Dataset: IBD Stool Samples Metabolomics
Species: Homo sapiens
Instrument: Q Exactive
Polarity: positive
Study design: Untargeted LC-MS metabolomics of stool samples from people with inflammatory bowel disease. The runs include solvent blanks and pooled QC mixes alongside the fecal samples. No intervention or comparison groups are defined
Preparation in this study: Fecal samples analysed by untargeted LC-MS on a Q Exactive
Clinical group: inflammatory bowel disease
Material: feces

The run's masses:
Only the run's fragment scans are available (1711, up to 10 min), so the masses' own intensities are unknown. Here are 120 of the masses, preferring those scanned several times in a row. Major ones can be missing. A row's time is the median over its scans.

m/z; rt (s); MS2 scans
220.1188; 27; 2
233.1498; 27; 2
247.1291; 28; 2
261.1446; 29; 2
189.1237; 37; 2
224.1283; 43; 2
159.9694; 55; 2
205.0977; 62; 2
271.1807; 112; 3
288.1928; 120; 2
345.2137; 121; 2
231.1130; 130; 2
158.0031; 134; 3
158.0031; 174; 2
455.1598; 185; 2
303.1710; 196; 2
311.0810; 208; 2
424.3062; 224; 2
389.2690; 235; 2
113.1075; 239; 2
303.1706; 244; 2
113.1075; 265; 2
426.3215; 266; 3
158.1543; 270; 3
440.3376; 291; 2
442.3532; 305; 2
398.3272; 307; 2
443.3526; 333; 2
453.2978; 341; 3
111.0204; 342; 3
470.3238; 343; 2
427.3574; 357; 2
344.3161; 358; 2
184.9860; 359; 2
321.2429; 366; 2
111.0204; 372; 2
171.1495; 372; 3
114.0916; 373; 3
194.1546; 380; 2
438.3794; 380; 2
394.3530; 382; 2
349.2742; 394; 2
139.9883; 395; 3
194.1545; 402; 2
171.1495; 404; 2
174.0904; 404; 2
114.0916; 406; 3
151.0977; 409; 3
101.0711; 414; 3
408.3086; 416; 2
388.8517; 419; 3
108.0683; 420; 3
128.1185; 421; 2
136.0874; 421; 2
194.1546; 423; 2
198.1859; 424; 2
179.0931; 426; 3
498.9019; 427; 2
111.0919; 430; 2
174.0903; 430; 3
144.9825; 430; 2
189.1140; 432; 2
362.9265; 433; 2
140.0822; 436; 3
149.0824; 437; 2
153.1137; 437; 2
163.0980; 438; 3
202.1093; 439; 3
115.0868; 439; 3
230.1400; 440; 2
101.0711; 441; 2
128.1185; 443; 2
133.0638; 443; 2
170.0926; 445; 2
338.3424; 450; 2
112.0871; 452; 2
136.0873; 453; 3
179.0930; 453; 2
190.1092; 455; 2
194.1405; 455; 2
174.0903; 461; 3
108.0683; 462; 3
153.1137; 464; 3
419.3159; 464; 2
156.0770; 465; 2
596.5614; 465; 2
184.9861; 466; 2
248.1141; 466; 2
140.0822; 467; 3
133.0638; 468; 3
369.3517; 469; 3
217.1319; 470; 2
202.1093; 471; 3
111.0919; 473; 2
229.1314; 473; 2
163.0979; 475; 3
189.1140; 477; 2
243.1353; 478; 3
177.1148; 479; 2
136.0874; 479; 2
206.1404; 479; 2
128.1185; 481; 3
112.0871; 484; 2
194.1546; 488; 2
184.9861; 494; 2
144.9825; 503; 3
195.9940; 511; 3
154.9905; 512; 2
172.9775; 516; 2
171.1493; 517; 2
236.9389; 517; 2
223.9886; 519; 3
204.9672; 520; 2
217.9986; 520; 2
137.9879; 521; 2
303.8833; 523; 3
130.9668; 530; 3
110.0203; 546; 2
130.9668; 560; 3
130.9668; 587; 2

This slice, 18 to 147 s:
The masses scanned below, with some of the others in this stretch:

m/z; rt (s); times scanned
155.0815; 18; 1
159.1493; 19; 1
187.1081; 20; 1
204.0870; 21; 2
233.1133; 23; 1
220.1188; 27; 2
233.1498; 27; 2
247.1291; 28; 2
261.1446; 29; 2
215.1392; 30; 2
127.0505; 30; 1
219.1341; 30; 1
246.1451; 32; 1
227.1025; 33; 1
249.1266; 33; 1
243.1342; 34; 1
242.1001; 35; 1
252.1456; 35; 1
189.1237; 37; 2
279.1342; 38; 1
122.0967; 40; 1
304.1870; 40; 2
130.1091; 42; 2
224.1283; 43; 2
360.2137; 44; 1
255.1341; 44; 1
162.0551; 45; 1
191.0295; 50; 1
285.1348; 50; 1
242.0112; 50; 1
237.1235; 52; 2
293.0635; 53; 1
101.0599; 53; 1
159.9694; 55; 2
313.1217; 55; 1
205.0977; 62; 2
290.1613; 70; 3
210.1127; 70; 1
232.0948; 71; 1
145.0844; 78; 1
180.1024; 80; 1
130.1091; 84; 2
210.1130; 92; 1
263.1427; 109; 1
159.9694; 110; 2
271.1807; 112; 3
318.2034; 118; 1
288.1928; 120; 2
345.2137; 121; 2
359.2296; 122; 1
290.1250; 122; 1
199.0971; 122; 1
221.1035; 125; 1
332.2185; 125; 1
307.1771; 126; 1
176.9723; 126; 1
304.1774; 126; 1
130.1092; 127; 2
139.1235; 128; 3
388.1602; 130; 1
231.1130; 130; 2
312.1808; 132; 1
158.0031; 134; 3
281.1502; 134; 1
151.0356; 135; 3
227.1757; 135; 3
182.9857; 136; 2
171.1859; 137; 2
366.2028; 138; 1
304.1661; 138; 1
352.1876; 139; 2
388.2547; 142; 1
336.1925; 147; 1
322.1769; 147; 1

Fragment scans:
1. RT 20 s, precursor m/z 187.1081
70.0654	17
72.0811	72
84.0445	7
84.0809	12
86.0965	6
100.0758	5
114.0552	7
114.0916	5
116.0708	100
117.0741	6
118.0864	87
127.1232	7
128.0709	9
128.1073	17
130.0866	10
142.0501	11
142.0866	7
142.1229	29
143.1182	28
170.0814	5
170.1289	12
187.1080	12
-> Ion formula C8H15N2O3+; adduct and structure open. May be an in-source fragment. (p = 1.00).
Assigned peaks:
- 70.0654 = C4H8N+
- 72.0811 = C4H10N+
- 84.0445 = C4H6NO+
- 84.0809 = C5H10N+
- 86.0965 = C5H12N+
- 100.0758 = C5H10NO+
- 114.0552 = C5H8NO2+
- 114.0916 = C6H12NO+
- 116.0708 = C5H10NO2+
- 118.0864 = C5H12NO2+
- 128.0709 = C6H10NO2+
- 128.1073 = C7H14NO+
- 130.0866 = C6H12NO2+
- 142.0501 = C6H8NO3+
- 142.0866 = C7H12NO2+
- 143.1182 = C7H15N2O+
- 170.0814 = C8H12NO3+
- 187.1080 = C8H15N2O3+ (precursor)

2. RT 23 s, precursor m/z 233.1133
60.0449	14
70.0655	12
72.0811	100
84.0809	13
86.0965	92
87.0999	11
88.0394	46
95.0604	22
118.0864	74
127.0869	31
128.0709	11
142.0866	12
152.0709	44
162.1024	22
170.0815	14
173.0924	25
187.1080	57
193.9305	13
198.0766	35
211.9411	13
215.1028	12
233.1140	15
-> Likely formula C9H16N2O5 ([M+H]+, ion C9H17N2O5+). (p = 0.95). Class: Carboxylic acids and derivatives.
Assigned peaks:
- 60.0449 = C2H6NO+
- 70.0655 = C4H8N+
- 72.0811 = C4H10N+
- 84.0809 = C5H10N+
- 86.0965 = C5H12N+
- 88.0394 = C3H6NO2+
- 95.0604 = C5H7N2+
- 118.0864 = C5H12NO2+
- 127.0869 = C6H11N2O+
- 128.0709 = C6H10NO2+
- 142.0866 = C7H12NO2+
- 152.0709 = C8H10NO2+
- 170.0815 = C8H12NO3+
- 173.0924 = C7H13N2O3+
- 187.1080 = C8H15N2O3+
- 198.0766 = C9H12NO4+
- 215.1028 = C9H15N2O4+
- 233.1140 = C9H17N2O5+ (precursor)
Structure candidates for C9H16N2O5 [M+H]+, most likely first:
- Aspartyl-Valine, CC(C)C(NC(=O)C(N)CC(=O)O)C(=O)O: 18%
- not listed: 82%

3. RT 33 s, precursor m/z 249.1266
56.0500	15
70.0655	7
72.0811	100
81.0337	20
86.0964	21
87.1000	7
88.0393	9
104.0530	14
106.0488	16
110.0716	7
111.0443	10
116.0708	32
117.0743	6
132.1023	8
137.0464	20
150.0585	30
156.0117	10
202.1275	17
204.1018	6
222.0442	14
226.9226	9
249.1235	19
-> Likely formula C10H20N2O3S ([M+H]+, ion C10H21N2O3S+). (p = 0.97). Class: Carboxylic acids and derivatives.
Assigned peaks:
- 56.0500 = C3H6N+
- 70.0655 = C4H8N+
- 72.0811 = C4H10N+
- 81.0337 = C5H5O+
- 86.0964 = C5H12N+
- 88.0393 = C3H6NO2+
- 104.0530 = C4H10NS+
- 111.0443 = C6H7O2+
- 116.0708 = C5H10NO2+
- 132.1023 = C6H14NO2+
- 150.0585 = C5H12NO2S+

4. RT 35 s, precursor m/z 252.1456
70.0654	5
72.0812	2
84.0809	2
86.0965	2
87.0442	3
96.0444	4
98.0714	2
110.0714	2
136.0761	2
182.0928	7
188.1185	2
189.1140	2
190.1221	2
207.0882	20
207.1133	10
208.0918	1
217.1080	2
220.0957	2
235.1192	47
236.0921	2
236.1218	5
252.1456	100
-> Likely formula C11H14N4O2 ([M+NH4]+, ion C11H18N5O2+). (p = 0.77).
Assigned peaks:
- 70.0654 = C4H8N+
- 86.0965 = C5H12N+
- 87.0442 = C4H7O2+
- 96.0444 = C5H6NO+
- 98.0714 = C4H8N3+
- 136.0761 = C8H10NO+
- 182.0928 = C8H12N3O2+
- 189.1140 = C10H13N4+
- 207.0882 = C9H11N4O2+
- 235.1192 = C11H15N4O2+
- 252.1456 = C11H18N5O2+ (precursor)

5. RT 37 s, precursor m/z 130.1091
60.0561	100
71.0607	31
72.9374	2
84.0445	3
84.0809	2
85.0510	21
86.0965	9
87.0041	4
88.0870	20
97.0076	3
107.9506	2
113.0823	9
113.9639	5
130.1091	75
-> Likely formula C4H11N5 ([M+H]+, ion C4H12N5+). (p = 0.99). Class: Organonitrogen compounds.
Assigned peaks:
- 71.0607 = C3H7N2+
- 88.0870 = C3H10N3+
- 113.0823 = C4H9N4+
- 130.1091 = C4H12N5+ (precursor)

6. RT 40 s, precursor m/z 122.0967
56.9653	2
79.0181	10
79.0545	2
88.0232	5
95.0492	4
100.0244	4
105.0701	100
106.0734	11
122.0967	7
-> Ion formula C8H12N+; adduct and structure open. (p = 1.00). Class: Benzene and substituted derivatives.
Assigned peaks:
- 105.0701 = C8H9+
- 122.0967 = C8H12N+ (precursor)

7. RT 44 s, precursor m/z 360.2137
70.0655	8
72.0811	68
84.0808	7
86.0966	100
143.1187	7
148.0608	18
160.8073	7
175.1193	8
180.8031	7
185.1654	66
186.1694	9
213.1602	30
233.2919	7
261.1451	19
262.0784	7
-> Likely formula C16H29N3O6 ([M+H]+, ion C16H30N3O6+). (p = 0.95). Class: Polypeptides.
Assigned peaks:
- 70.0655 = C4H8N+
- 72.0811 = C4H10N+
- 84.0808 = C5H10N+
- 86.0966 = C5H12N+
- 143.1187 = C7H15N2O+
- 148.0608 = C5H10NO4+
- 185.1654 = C10H21N2O+
- 213.1602 = C11H21N2O2+
- 261.1451 = C11H21N2O5+
Structure candidates for C16H29N3O6 [M+H]+, most likely first:
- Ile-Val-Glu, CCC(C)C(N)C(=O)NC(C(=O)NC(CCC(=O)O)C(=O)O)C(C)C: 48%
- Leu-Val-Glu, CC(C)CC(N)C(=O)NC(C(=O)NC(CCC(=O)O)C(=O)O)C(C)C: 6%
- Val-Ile-Glu, CCC(C)C(NC(=O)C(N)C(C)C)C(=O)NC(CCC(=O)O)C(=O)O: 4%
- not listed: 42%

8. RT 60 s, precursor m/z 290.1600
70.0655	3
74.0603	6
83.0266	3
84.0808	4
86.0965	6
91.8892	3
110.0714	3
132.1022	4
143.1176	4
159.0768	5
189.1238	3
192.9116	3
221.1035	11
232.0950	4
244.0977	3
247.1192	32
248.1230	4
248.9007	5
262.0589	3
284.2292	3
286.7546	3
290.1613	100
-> Ion formula C13H24NO6+; adduct and structure open. A better scan would help confirm this.

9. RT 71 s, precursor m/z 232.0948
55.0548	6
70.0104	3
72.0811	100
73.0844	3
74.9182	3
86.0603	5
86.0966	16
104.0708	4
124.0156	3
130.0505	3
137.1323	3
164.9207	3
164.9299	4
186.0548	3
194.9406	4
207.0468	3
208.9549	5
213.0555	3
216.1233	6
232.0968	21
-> Ion formula C11H15NNaO3+; adduct and structure open. This ion alone may not settle the call. (p = 0.96).
Assigned peaks:
- 55.0548 = C4H7+
- 72.0811 = C4H10N+
- 86.0603 = C4H8NO+
- 86.0966 = C5H12N+
- 232.0968 = C11H15NNaO3+ (precursor)

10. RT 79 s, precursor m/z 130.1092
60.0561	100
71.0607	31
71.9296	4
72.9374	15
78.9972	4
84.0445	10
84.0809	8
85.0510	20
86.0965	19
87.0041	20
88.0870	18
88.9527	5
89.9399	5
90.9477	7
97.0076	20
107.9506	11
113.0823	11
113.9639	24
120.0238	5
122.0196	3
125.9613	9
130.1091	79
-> Likely formula C4H11N5 ([M+H]+, ion C4H12N5+). (p = 0.96). Class: Organonitrogen compounds.
Assigned peaks:
- 71.0607 = C3H7N2+
- 88.0870 = C3H10N3+
- 113.0823 = C4H9N4+
- 130.1091 = C4H12N5+ (precursor)

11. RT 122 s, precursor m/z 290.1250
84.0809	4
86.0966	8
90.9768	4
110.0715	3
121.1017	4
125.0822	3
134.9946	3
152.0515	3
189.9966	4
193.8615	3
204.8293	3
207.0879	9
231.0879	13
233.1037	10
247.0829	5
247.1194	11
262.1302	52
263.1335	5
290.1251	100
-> Tentative composition C13H16N5O3+. (p = 0.76).
Assigned peaks:
- 84.0809 = C5H10N+
- 86.0966 = C5H12N+
- 110.0715 = C5H8N3+
- 121.1017 = C9H13+
- 125.0822 = C5H9N4+
- 207.0879 = C9H11N4O2+
- 231.0879 = C11H11N4O2+
- 233.1037 = C11H13N4O2+
- 247.0829 = C11H11N4O3+
- 247.1194 = C12H15N4O2+
- 262.1302 = C12H16N5O2+
- 290.1251 = C13H16N5O3+ (precursor)

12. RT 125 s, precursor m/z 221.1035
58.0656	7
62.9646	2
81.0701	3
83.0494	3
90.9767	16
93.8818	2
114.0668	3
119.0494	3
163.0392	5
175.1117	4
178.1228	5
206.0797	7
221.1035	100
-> Tentative composition C10H13N4O2+. May be an in-source fragment.

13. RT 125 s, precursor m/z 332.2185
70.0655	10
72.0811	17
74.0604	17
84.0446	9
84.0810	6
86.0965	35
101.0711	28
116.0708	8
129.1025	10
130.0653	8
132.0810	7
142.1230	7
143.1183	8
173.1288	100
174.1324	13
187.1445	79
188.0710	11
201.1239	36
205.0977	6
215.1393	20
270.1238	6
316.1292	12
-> Likely formula C15H29N3O5 ([M+H]+, ion C15H30N3O5+). (p = 0.95).
Assigned peaks:
- 70.0655 = C4H8N+
- 72.0811 = C4H10N+
- 74.0604 = C3H8NO+
- 84.0446 = C4H6NO+
- 84.0810 = C5H10N+
- 86.0965 = C5H12N+
- 101.0711 = C4H9N2O+
- 116.0708 = C5H10NO2+
- 129.1025 = C6H13N2O+
- 130.0653 = C9H8N+
- 132.0810 = C9H10N+
- 142.1230 = C8H16NO+
- 143.1183 = C7H15N2O+
- 173.1288 = C8H17N2O2+
- 187.1445 = C9H19N2O2+
- 201.1239 = C9H17N2O3+
- 215.1393 = C10H19N2O3+
Structure candidates for C15H29N3O5 [M+H]+, most likely first:
- Thr-Val-Leu, CC(C)CC(NC(=O)C(NC(=O)C(N)C(C)O)C(C)C)C(=O)O: 20%
- Thr-Val-Ile, CCC(C)C(NC(=O)C(NC(=O)C(N)C(C)O)C(C)C)C(=O)O: 14%
- not listed: 66%

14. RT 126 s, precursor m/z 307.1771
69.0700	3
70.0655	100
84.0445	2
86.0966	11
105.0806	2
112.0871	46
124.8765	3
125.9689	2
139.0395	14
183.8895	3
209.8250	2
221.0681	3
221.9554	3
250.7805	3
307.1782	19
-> Candidate ion formulas, none certain: C15H23N4O3+, score 0.71. The first would be C15H22N4O3 as [M+H]+. Under C15H23N4O3+: assigned product ions: 139.0395 C7H7O3+, 112.0871 C5H10N3+, 86.0966 C5H12N+, 70.0655 C4H8N+.

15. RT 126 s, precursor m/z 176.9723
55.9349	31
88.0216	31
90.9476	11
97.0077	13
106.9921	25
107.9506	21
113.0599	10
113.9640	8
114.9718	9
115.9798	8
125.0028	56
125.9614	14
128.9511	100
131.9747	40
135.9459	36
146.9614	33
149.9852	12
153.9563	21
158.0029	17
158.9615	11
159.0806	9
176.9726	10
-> Reads as inorganic or metal-containing ion. (p = 0.80)

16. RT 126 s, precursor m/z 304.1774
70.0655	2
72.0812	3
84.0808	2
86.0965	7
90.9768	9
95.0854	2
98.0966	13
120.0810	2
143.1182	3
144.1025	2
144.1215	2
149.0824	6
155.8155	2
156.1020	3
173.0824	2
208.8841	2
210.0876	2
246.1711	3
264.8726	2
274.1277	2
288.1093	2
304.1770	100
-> Likely CC1CCN(C(=O)CO)CC1N(C)c1ncnc2[nH]ccc12 (C15H21N5O2, [M+H]+). (p = 0.70).
Assigned peaks:
- 70.0655 = C4H8N+
- 72.0812 = C4H10N+
- 84.0808 = C5H10N+ tetrahydropyridinium (piperidine type)
- 86.0965 = C5H12N+
- 95.0854 = C7H11+
- 98.0966 = C6H12N+
- 120.0810 = C8H10N+
- 143.1182 = C7H15N2O+
- 144.1025 = C7H14NO2+
- 149.0824 = C7H9N4+
- 156.1020 = C8H14NO2+
- 173.0824 = C9H9N4+
- 246.1711 = C13H20N5+
- 304.1770 = C15H22N5O2+ (precursor)
Structure candidates for C15H21N5O2 [M+H]+, most likely first:
- CC1CCN(C(=O)CO)CC1N(C)c1ncnc2[nH]ccc12: 70%
- not listed: 30%

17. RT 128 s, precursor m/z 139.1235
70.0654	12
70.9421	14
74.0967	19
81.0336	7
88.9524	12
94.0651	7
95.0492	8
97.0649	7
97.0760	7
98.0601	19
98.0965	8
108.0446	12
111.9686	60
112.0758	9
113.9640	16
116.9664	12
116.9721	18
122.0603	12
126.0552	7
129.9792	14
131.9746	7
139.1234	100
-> Tentative composition C8H15N2+. This spectrum alone may not be enough to confirm it. Much of the strong signal is not assigned to this ion.

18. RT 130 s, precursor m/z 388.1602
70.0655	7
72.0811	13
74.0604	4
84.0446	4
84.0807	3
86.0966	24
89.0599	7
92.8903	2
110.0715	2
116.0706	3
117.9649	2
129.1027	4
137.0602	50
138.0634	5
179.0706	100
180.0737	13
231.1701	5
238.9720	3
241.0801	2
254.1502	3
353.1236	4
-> Ion formula C17H26NO9+; adduct and structure open. (p = 1.00).
Assigned peaks:
- 89.0599 = C4H9O2+
- 137.0602 = C8H9O2+
- 179.0706 = C10H11O3+

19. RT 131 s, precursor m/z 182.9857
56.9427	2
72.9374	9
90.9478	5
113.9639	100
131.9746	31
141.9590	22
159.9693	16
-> Reads as inorganic or metal-containing ion. (p = 0.80)

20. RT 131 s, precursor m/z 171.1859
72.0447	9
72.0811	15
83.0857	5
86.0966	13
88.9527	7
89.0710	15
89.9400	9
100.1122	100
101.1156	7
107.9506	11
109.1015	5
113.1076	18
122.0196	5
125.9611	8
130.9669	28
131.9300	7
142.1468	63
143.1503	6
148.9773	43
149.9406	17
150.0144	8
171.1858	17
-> Likely formula C10H22N2 ([M+H]+, ion C10H23N2+). (p = 0.87).
Assigned peaks:
- 72.0811 = C4H10N+
- 83.0857 = C6H11+
- 86.0966 = C5H12N+
- 100.1122 = C6H14N+
- 113.1076 = C6H13N2+
- 171.1858 = C10H23N2+ (precursor)
Structure candidates for C10H22N2 [M+H]+, most likely first:
- N,N,N',N'-tetraethylethene-1,2-diamine, CCN(C=CN(CC)CC)CC: 17%
- not listed: 83%

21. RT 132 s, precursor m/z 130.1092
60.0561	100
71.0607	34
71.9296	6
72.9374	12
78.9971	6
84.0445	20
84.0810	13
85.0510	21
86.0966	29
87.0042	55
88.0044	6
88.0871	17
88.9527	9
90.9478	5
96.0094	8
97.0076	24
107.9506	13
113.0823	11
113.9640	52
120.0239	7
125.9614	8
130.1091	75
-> Likely formula C4H11N5 ([M+H]+, ion C4H12N5+).

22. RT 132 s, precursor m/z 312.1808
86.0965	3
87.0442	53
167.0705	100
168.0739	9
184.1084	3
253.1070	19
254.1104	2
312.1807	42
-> Likely formula C16H26NO5 ([M]+, ion C16H26NO5+). (p = 0.74).
Assigned peaks:
- 87.0442 = C4H7O2+
- 167.0705 = C9H11O3+
- 253.1070 = C13H17O5+
- 312.1807 = C16H26NO5+ (precursor)

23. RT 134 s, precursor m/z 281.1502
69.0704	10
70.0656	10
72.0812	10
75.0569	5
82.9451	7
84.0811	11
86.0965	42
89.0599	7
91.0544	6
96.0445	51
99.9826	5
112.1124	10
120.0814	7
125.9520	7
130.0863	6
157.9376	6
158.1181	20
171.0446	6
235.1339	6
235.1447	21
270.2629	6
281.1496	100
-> Tentatively 3-methyl-2-(2-pyridin-3-yloxypropanoylamino)pentanoic acid, CCC(C)C(NC(=O)C(C)Oc1cccnc1)C(=O)O or a related isomer (C14H20N2O4, [M+H]+). (p = 0.61). Class: Carboxylic acids and derivatives.
Assigned peaks:
- 69.0704 = C5H9+
- 70.0656 = C4H8N+
- 72.0812 = C4H10N+
- 84.0811 = C5H10N+
- 86.0965 = C5H12N+
- 91.0544 = C7H7+
- 96.0445 = C5H6NO+
- 112.1124 = C7H14N+
- 120.0814 = C8H10N+
- 130.0863 = C6H12NO2+
- 158.1181 = C8H16NO2+
- 171.0446 = C11H7O2+
- 235.1447 = C13H19N2O2+
- 281.1496 = C14H21N2O4+ (precursor)

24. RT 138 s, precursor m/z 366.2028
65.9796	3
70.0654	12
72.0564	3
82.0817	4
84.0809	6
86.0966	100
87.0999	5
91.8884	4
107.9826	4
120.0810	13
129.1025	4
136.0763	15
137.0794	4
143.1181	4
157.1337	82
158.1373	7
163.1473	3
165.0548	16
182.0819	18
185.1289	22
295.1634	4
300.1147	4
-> Likely formula C18H27N3O5 ([M+H]+, ion C18H28N3O5+). (p = 0.98). Class: Polypeptides.
Assigned peaks:
- 70.0654 = C4H8N+
- 84.0809 = C5H10N+
- 86.0966 = C5H12N+
- 120.0810 = C8H10N+
- 129.1025 = C6H13N2O+
- 136.0763 = C8H10NO+
- 143.1181 = C7H15N2O+
- 157.1337 = C8H17N2O+
- 165.0548 = C9H9O3+
- 182.0819 = C9H12NO3+
- 185.1289 = C9H17N2O2+
Structure candidates for C18H27N3O5 [M+H]+, most likely first:
- Ile-Ala-Tyr, CCC(C)C(N)C(=O)NC(C)C(=O)NC(Cc1ccc(O)cc1)C(=O)O: 17%
- Ala-Ile-Tyr, CCC(C)C(NC(=O)C(C)N)C(=O)NC(Cc1ccc(O)cc1)C(=O)O: 10%
- Leu-Ala-Tyr, CC(C)CC(N)C(=O)NC(C)C(=O)NC(Cc1ccc(O)cc1)C(=O)O: 6%
- not listed: 67%

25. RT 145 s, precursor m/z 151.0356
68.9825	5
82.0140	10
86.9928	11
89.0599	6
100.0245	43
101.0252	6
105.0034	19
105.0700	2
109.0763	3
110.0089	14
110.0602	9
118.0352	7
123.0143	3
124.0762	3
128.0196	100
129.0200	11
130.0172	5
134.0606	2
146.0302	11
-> Reads as magnesium adduct ion (MgC5H7N2O2+). (p = 0.79)

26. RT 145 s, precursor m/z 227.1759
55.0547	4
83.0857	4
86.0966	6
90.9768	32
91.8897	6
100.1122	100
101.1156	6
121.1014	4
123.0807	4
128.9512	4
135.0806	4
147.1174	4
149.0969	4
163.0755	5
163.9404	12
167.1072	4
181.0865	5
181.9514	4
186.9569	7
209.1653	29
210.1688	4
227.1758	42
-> Likely formula C12H22N2O2 ([M+H]+, ion C12H23N2O2+). (p = 0.80).
Assigned peaks:
- 86.0966 = C5H12N+
- 100.1122 = C6H14N+
- 121.1014 = C9H13+
- 167.1072 = C10H15O2+
- 209.1653 = C12H21N2O+
- 227.1758 = C12H23N2O2+ (precursor)
Structure candidates for C12H22N2O2 [M+H]+, most likely first:
- 1,8-diazacyclotetradecane-2,7-dione, O=C1CCCCC(=O)NCCCCCCN1: 58%
- not listed: 42%

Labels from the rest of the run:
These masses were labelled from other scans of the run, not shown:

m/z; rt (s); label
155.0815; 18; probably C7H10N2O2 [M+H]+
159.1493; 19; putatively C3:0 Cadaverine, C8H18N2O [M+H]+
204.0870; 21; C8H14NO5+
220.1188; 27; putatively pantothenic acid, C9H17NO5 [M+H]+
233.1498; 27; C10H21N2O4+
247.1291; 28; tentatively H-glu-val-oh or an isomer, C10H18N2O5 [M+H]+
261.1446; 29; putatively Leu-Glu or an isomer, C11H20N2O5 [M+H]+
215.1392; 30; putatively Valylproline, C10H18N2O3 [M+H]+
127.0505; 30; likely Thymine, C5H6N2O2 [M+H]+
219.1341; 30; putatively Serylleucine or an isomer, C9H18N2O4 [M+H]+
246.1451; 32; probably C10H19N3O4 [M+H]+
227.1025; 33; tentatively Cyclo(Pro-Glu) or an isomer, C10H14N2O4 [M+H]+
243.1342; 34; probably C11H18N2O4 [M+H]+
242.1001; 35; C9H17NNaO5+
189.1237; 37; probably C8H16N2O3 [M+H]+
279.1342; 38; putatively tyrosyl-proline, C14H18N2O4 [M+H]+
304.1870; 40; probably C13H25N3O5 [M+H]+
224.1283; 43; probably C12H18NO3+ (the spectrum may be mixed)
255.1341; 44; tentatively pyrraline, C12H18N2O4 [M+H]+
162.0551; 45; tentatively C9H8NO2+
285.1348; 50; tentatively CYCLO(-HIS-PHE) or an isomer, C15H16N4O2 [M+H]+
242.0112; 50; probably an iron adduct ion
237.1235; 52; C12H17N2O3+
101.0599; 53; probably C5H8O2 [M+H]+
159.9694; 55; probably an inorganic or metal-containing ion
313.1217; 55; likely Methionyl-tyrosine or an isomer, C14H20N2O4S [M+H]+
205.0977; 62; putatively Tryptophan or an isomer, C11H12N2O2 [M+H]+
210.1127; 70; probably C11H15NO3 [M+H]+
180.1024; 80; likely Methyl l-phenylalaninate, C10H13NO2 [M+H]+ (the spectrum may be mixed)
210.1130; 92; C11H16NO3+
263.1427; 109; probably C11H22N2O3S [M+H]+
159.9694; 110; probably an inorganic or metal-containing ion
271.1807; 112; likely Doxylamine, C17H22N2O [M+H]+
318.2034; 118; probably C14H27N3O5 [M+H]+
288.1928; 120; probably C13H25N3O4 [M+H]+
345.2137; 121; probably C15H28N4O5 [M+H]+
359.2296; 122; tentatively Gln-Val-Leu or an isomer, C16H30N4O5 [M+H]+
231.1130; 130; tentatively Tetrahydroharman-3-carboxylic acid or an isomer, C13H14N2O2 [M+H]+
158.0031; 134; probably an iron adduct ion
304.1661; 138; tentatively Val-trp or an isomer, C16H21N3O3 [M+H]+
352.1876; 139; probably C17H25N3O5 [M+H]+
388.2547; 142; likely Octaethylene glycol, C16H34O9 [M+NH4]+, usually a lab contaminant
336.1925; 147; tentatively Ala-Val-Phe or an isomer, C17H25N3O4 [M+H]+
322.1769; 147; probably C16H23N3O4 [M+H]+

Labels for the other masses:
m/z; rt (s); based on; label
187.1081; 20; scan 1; C8H15N2O3+
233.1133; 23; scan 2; probably C9H16N2O5 [M+H]+
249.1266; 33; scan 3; probably C10H20N2O3S [M+H]+
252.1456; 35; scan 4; probably C11H14N4O2 [M+NH4]+
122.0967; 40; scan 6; C8H12N+
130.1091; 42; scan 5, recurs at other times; probably C4H11N5 [M+H]+ (perhaps background, or a peak's tail)
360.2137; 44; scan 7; probably C16H29N3O6 [M+H]+
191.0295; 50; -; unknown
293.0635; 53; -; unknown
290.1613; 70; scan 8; probably C13H24NO6+
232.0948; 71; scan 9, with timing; probably [M+Na]+ of the molecule that gives 210.1127 (C11H15NO3)
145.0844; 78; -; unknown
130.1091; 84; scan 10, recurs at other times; probably C4H11N5 [M+H]+ (perhaps background, or a peak's tail)
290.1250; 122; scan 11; tentatively C13H16N5O3+
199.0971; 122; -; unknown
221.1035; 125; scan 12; tentatively C10H13N4O2+
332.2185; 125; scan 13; probably C15H29N3O5 [M+H]+
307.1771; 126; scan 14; unknown
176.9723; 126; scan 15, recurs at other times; probably an inorganic or metal-containing ion (perhaps background, or a peak's tail)
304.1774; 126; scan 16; likely CC1CCN(C(=O)CO)CC1N(C)c1ncnc2[nH]ccc12, C15H21N5O2 [M+H]+
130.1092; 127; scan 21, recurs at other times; probably C4H11N5 [M+H]+ (perhaps background, or a peak's tail)
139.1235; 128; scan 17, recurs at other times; tentatively C8H15N2+ (the spectrum may be mixed) (perhaps background, or a peak's tail)
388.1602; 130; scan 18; C17H26NO9+
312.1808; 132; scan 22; probably C16H26NO5 [M]+
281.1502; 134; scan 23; tentatively 3-methyl-2-(2-pyridin-3-yloxypropanoylamino)pentanoic acid or an isomer, C14H20N2O4 [M+H]+
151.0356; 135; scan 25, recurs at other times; probably a magnesium adduct ion (perhaps background, or a peak's tail)
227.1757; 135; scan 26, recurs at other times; probably C12H22N2O2 [M+H]+ (perhaps background, or a peak's tail)
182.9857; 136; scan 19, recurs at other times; probably an inorganic or metal-containing ion (perhaps background, or a peak's tail)
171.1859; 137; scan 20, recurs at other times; probably C10H22N2 [M+H]+ (perhaps background, or a peak's tail)
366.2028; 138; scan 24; probably C18H27N3O5 [M+H]+

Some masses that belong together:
- At 70 s, 2 masses probably come from one molecule, C11H15NO3: 210.1127 [M+H]+ and 232.0948 [M+Na]+.